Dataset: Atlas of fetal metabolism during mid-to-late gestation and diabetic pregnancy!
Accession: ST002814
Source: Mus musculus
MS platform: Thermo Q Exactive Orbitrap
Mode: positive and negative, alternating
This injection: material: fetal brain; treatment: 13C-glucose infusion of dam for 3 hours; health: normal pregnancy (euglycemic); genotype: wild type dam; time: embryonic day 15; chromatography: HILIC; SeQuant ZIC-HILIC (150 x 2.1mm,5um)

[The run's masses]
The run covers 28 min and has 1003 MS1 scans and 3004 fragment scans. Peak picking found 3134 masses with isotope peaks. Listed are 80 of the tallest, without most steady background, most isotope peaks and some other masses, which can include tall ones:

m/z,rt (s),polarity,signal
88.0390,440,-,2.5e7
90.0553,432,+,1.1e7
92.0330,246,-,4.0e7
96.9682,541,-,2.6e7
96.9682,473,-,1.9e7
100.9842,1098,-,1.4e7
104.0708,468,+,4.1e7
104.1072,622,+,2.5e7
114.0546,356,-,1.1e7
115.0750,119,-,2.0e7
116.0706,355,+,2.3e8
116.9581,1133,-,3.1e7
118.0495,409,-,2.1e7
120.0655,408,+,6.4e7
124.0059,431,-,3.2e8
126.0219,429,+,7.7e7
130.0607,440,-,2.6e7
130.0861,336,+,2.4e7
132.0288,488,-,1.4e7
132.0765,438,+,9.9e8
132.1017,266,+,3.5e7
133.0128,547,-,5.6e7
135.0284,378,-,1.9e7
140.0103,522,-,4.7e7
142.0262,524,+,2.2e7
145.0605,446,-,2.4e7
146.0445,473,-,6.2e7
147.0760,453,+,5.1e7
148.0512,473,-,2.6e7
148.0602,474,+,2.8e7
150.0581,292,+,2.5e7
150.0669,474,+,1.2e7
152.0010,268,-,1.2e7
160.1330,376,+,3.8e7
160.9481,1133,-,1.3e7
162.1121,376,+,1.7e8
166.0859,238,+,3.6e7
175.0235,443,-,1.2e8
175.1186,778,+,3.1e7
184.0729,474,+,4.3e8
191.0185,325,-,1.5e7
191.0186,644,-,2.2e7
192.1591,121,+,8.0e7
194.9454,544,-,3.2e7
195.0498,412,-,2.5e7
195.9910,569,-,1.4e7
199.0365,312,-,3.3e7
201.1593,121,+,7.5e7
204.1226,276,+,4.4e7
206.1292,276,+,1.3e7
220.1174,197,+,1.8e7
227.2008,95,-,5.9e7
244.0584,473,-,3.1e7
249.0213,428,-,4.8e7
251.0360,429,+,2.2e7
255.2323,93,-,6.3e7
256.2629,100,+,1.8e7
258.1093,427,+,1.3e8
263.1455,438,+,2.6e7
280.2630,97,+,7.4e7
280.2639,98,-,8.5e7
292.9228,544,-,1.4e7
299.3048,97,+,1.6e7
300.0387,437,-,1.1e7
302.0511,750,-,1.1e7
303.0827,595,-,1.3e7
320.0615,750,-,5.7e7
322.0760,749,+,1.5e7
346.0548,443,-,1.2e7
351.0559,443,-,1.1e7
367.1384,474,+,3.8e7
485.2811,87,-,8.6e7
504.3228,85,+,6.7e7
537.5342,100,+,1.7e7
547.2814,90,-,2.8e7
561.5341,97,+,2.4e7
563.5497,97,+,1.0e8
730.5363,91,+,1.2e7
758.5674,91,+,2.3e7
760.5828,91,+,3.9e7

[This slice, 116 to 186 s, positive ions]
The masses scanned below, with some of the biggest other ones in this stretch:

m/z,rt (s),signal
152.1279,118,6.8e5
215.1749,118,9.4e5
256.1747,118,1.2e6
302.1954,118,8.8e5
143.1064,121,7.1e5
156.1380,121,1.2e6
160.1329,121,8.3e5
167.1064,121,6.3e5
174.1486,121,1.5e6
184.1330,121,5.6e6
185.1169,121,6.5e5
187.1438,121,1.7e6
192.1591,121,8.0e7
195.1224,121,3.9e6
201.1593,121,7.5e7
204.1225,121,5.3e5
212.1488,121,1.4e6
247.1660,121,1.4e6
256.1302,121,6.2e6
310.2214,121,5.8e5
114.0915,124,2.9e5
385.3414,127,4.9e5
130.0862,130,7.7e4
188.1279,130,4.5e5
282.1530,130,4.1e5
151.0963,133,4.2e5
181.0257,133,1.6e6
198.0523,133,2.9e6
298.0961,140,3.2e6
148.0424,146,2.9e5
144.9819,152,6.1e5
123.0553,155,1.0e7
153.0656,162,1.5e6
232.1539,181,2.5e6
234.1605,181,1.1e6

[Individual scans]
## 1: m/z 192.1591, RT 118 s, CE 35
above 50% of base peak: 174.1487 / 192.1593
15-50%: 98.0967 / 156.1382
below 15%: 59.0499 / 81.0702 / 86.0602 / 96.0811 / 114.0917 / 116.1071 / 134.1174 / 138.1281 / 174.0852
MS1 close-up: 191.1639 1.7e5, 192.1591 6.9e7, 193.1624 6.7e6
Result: Neutral formula C9H21NO3 ([M+H]+); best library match Triisopropanolamine, SMILES CC(O)CN(CC(C)O)CC(C)O.
Peak formulas, by exact mass: 192.1593 = C9H22NO3+ precursor; 174.1487 = C9H20NO2+ loss of H2O; 156.1382 = C9H18NO+ loss of 2 H2O; 138.1281 = C9H16N+ loss of 3 H2O; 116.1071 = C6H14NO+ loss of C3H8O2; 114.0917 = C6H12NO+; 98.0967 = C6H12N+; 96.0811 = C6H10N+; 81.0702 = C6H9+; 59.0499 = C3H7O+

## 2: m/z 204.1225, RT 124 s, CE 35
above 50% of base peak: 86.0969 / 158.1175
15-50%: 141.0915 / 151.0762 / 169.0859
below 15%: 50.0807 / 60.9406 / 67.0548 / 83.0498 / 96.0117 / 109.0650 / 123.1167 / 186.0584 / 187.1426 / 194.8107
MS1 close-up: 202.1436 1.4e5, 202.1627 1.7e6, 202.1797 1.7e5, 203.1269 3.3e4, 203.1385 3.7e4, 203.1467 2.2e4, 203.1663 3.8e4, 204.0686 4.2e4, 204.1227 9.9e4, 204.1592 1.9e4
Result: The ion is C9H18NO4+. Likely class: Carboxylic acids and derivatives.
Peak formulas, by exact mass: 169.0859 = C9H13O3+ loss of H2O + NH3; 158.1175 = C8H16NO2+ loss of CH2O2; 151.0762 = C9H11O2+ loss of 2 H2O + NH3; 141.0915 = C8H13O2+ loss of CH5NO2; 109.0650 = C7H9O+; 86.0969 = C5H12N+; 83.0498 = C5H7O+; 67.0548 = C5H7+

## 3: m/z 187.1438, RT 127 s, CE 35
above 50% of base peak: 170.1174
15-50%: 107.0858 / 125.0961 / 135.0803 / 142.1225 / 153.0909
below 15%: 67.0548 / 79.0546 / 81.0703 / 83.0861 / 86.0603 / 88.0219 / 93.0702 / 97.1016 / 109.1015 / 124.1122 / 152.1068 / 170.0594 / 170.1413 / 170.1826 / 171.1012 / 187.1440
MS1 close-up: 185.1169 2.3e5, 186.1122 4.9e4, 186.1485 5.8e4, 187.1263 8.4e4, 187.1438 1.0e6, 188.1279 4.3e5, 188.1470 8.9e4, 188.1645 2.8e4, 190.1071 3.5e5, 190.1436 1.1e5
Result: The ion is C9H19N2O2+.
Peak formulas, by exact mass: 187.1440 = C9H19N2O2+ precursor; 170.1174 = C9H16NO2+ loss of NH3; 152.1068 = C9H14NO+ loss of H2O + NH3; 142.1225 = C8H16NO+ loss of CH3NO; 125.0961 = C8H13O+ loss of CH6N2O; 124.1122 = C8H14N+ loss of CH5NO2; 107.0858 = C8H11+; 97.1016 = C7H13+ loss of C2H6N2O2; 83.0861 = C6H11+
Candidates for C9H18N2O2 [M+H]+, with the chance of each: 0.37 nonanediamide, NC(=O)CCCCCCCC(N)=O; 0.63 other

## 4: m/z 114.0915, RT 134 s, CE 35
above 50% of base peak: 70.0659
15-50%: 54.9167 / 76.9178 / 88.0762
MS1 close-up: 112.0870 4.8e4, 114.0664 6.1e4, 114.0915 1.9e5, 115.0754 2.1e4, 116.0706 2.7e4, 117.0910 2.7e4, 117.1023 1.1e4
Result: The ion is C6H12NO+.
Peak formulas, by exact mass: 88.0762 = C4H10NO+ loss of C2H2; 70.0659 = C4H8N+ loss of C2H4O
Candidates for C6H11NO [M+H]+, with the chance of each: 0.26 2,4,5-trimethyl-2,5-dihydro-1,3-oxazole, CC1=NC(C)OC1C; 0.74 other

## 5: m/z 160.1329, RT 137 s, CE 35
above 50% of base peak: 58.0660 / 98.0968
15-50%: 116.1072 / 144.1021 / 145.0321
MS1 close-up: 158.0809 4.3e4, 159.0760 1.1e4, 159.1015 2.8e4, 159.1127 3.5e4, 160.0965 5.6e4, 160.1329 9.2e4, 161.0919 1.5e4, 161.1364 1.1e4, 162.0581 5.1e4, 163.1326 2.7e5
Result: The ion is C8H18NO2+.
Peak formulas, by exact mass: 144.1021 = C7H14NO2+ loss of CH4; 116.1072 = C6H14NO+ loss of C2H4O; 98.0968 = C6H12N+ loss of C2H6O2; 58.0660 = C3H8N+

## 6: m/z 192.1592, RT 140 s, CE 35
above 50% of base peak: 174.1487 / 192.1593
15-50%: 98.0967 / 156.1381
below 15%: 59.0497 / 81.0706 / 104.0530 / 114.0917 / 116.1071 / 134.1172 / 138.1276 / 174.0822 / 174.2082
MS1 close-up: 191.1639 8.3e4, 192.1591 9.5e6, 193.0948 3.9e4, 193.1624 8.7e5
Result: Level 2: Triisopropanolamine | C9H21NO3 | [M+H]+ | CC(O)CN(CC(C)O)CC(C)O.
Peak formulas, by exact mass: 192.1593 = C9H22NO3+ precursor; 174.1487 = C9H20NO2+ loss of H2O; 156.1381 = C9H18NO+ loss of 2 H2O; 138.1276 = C9H16N+ loss of 3 H2O; 116.1071 = C6H14NO+ loss of C3H8O2; 114.0917 = C6H12NO+; 98.0967 = C6H12N+; 81.0706 = C6H9+; 59.0497 = C3H7O+

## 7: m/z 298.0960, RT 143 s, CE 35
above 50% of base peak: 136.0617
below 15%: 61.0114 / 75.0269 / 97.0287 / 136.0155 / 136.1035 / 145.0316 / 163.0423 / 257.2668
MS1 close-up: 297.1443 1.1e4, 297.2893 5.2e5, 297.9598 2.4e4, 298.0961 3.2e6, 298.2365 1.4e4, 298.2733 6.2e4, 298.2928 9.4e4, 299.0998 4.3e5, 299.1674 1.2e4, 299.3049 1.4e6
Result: Putatively 5'-methylthioadenosine (C11H15N5O3S, [M+H]+): CSCC1OC(n2cnc3c(N)ncnc32)C(O)C1O No standard was run, so an isomer is possible. Compound class: Nucleosides, nucleotides, and analogues > 5-deoxyribonucleosides.
Peak formulas, by exact mass: 163.0423 = C6H11O3S+ (*C1OC(CSC)C(O)C1O); 145.0316 = C6H9O2S+; 136.0617 = C5H6N5+ protonated adenine; 97.0287 = C5H5O2+; 75.0269 = C3H7S+; 61.0114 = C2H5S+

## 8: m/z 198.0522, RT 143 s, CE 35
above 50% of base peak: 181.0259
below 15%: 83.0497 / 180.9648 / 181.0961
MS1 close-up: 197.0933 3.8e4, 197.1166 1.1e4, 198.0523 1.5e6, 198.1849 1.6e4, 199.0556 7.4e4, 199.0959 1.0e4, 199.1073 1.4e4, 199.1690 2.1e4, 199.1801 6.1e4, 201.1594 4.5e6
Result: The ion is C5H13NO5P+. Likely class: Organic phosphoric acids and derivatives.
Peak formulas, by exact mass: 181.0259 = C5H10O5P+ loss of NH3
Candidates for C5H9O5P [M+NH4]+, with the chance of each: 0.27 O=P12OCC(CO)(CO1)CO2; 0.73 other

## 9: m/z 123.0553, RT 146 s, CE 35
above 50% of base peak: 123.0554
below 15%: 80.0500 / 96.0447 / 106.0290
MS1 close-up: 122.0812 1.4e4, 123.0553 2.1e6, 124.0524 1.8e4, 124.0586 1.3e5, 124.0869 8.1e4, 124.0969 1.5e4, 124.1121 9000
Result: Best structure, with high confidence: Nicotinamide, NC(=O)c1cccnc1 (C6H6N2O, [M+H]+). Likely class: Pyridines and derivatives.
Peak formulas, by exact mass: 123.0554 = C6H7N2O+ precursor; 106.0290 = C6H4NO+ loss of NH3; 96.0447 = C5H6NO+ loss of HCN; 80.0500 = C5H6N+ loss of HNCO
Candidates for C6H6N2O [M+H]+, with the chance of each: 0.91 Nicotinamide, NC(=O)c1cccnc1; 0.09 other

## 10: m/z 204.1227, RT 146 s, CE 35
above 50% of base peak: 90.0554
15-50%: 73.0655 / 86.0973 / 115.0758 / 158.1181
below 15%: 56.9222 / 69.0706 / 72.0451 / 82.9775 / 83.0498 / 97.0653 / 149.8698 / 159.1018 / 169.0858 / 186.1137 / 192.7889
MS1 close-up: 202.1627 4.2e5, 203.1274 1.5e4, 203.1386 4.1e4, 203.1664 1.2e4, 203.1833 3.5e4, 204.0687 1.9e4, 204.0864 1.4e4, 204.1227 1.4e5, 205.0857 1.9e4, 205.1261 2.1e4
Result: The ion is C9H18NO4+. Likely class: Carboxylic acids and derivatives.
Peak formulas, by exact mass: 169.0858 = C9H13O3+ loss of H2O + NH3; 159.1018 = C8H15O3+ loss of CH3NO; 158.1181 = C8H16NO2+ loss of CH2O2; 115.0758 = C6H11O2+ loss of C3H7NO2; 97.0653 = C6H9O+; 90.0554 = C3H8NO2+; 86.0973 = C5H12N+; 83.0498 = C5H7O+; 73.0655 = C4H9O+; 72.0451 = C3H6NO+; 69.0706 = C5H9+

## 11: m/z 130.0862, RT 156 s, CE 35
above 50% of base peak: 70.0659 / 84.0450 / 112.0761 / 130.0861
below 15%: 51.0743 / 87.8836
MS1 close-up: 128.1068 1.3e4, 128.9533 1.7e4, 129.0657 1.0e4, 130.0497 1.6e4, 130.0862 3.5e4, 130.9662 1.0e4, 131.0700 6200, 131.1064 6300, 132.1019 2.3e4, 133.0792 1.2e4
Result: The ion is C6H12NO2+.
Peak formulas, by exact mass: 130.0861 = C6H12NO2+ precursor; 112.0761 = C6H10NO+ loss of H2O; 84.0450 = C4H6NO+ loss of C2H6O; 70.0659 = C4H8N+ loss of C2H4O2
Candidates for C6H11NO2 [M+H]+, with the chance of each: 0.05 2-(2-hydroxyethyl)pyrrolidin-3-one, O=C1CCNC1CCO; 0.04 N-ethyl-3-oxobutanamide, CCNC(=O)CC(C)=O; 0.04 6,8-dioxabicyclo[3.2.1]octan-4-amine, NC1CCC2COC1O2; 0.87 other

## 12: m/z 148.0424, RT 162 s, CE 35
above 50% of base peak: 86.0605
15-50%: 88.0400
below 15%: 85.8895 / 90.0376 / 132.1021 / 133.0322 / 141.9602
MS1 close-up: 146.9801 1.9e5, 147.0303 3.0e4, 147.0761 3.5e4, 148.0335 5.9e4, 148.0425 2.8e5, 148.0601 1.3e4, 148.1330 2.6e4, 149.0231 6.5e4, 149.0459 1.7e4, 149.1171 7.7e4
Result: The ion is C5H10NO2S+.
Peak formulas, by exact mass: 90.0376 = C3H8NS+ loss of C2H2O2; 88.0400 = C3H6NO2+ loss of C2H4S; 86.0605 = C4H8NO+ loss of CH2OS

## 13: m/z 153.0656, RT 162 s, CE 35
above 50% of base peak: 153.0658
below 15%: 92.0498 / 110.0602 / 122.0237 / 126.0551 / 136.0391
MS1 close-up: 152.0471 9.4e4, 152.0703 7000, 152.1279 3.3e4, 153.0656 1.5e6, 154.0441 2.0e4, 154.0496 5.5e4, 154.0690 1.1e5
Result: Best structure, with high confidence: N1-Methyl-2-pyridone-5-carboxamide, Cn1cc(C(N)=O)ccc1=O (C7H8N2O2, [M+H]+). Likely class: Pyridines and derivatives.
Peak formulas, by exact mass: 153.0658 = C7H9N2O2+ precursor; 136.0391 = C7H6NO2+ loss of NH3; 126.0551 = C6H8NO2+ loss of HCN; 122.0237 = C6H4NO2+ loss of CH5N; 110.0602 = C6H8NO+ loss of HNCO; 92.0498 = C6H6N+ loss of CH3NO2
Candidates for C7H8N2O2 [M+H]+, with the chance of each: 0.94 N1-Methyl-2-pyridone-5-carboxamide, Cn1cc(C(N)=O)ccc1=O; 0.06 other

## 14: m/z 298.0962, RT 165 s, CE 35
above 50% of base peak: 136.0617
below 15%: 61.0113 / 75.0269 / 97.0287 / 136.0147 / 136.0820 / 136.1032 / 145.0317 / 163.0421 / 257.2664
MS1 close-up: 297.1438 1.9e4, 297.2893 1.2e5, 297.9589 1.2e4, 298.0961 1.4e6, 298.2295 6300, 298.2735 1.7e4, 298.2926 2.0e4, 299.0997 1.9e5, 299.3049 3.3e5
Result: 5'-methylthioadenosine, C11H15N5O3S, [M+H]+, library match (level 2). SMILES CSCC1OC(n2cnc3c(N)ncnc32)C(O)C1O Regioisomers cannot be ruled out by MS2. Compound class: Nucleosides, nucleotides, and analogues / 5-deoxyribonucleosides.
Peak formulas, by exact mass: 163.0421 = C6H11O3S+ (*C1OC(CSC)C(O)C1O); 145.0317 = C6H9O2S+; 136.0617 = C5H6N5+ protonated adenine; 97.0287 = C5H5O2+; 75.0269 = C3H7S+; 61.0113 = C2H5S+

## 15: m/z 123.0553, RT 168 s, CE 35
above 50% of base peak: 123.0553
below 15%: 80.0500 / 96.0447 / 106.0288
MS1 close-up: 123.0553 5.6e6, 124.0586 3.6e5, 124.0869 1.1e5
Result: Best structure, with high confidence: Nicotinamide, NC(=O)c1cccnc1 (C6H6N2O, [M+H]+). Likely class: Pyridines and derivatives.
Peak formulas, by exact mass: 123.0553 = C6H7N2O+ precursor; 106.0288 = C6H4NO+ loss of NH3; 96.0447 = C5H6NO+ loss of HCN; 80.0500 = C5H6N+ loss of HNCO
Candidates for C6H6N2O [M+H]+, with the chance of each: 0.91 Nicotinamide, NC(=O)c1cccnc1; 0.09 other

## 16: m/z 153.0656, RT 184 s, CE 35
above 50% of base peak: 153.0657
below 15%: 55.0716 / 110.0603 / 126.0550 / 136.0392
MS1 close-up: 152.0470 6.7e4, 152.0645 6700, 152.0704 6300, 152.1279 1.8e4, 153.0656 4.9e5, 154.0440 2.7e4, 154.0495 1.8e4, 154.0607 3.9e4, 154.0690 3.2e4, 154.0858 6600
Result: Ion C7H9N2O2+, likely [M+H]+ of C7H8N2O2; structure open. Likely class: Pyridines and derivatives.
Peak formulas, by exact mass: 153.0657 = C7H9N2O2+ precursor; 136.0392 = C7H6NO2+ loss of NH3; 126.0550 = C6H8NO2+ loss of HCN; 110.0603 = C6H8NO+ loss of HNCO
Candidates, with the chance of each: 0.48 N1-Methyl-2-pyridone-5-carboxamide, Cn1cc(C(N)=O)ccc1=O as [M+H]+; 0.05 5-hydroxy-1-methylpyridin-1-ium-3-carboxamide, C[n+]1cc(O)cc(C(N)=O)c1 as [M]+; 0.47 other

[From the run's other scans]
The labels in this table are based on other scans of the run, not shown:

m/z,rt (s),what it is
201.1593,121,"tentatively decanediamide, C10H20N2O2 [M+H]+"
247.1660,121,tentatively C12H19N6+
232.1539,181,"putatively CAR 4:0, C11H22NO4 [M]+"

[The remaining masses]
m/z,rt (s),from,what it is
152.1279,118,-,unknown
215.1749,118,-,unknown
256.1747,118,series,"probably an ethoxylated polymer, in a series with steps of C2H4O"
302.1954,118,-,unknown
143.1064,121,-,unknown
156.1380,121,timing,"probably [M+H-2H2O]+ of the molecule that gives 192.1591 (putatively Triisopropanolamine), usually a lab contaminant"
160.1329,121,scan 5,C8H18NO2+
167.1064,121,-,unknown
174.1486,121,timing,"probably [M+H-H2O]+ of the molecule that gives 192.1591 (putatively Triisopropanolamine), usually a lab contaminant"
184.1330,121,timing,probably [M+H-NH3]+ of the molecule that gives 201.1593 (tentatively decanediamide)
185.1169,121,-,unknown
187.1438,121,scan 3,C9H19N2O2+
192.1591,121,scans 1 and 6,"putatively Triisopropanolamine, C9H21NO3 [M+H]+, usually a lab contaminant"
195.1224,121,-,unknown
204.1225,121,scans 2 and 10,C9H18NO4+
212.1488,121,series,"probably an ethoxylated polymer, in a series with steps of C2H4O"
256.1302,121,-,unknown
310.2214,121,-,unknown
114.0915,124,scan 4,C6H12NO+
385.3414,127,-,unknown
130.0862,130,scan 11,C6H12NO2+
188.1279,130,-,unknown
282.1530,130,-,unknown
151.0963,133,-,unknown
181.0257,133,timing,probably an in-source fragment of the molecule that gives 198.0523 (C5H13NO5P+)
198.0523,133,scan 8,C5H13NO5P+
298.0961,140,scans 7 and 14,"putatively 5'-methylthioadenosine, C11H15N5O3S [M+H]+"
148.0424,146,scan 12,C5H10NO2S+
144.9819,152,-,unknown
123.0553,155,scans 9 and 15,"Nicotinamide, C6H6N2O [M+H]+"
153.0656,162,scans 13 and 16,"N1-Methyl-2-pyridone-5-carboxamide, C7H8N2O2 [M+H]+"
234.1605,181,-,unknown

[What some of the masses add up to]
- At 121 s, 3 masses probably come from one molecule, putatively Triisopropanolamine (C9H21NO3), usually a lab contaminant: 192.1591 [M+H]+, 174.1486 [M+H-H2O]+ and 156.1380 [M+H-2H2O]+.
- At 121 s, 2 masses probably come from one molecule, tentatively decanediamide (C10H20N2O2): 201.1593 [M+H]+ and 184.1330 [M+H-NH3]+.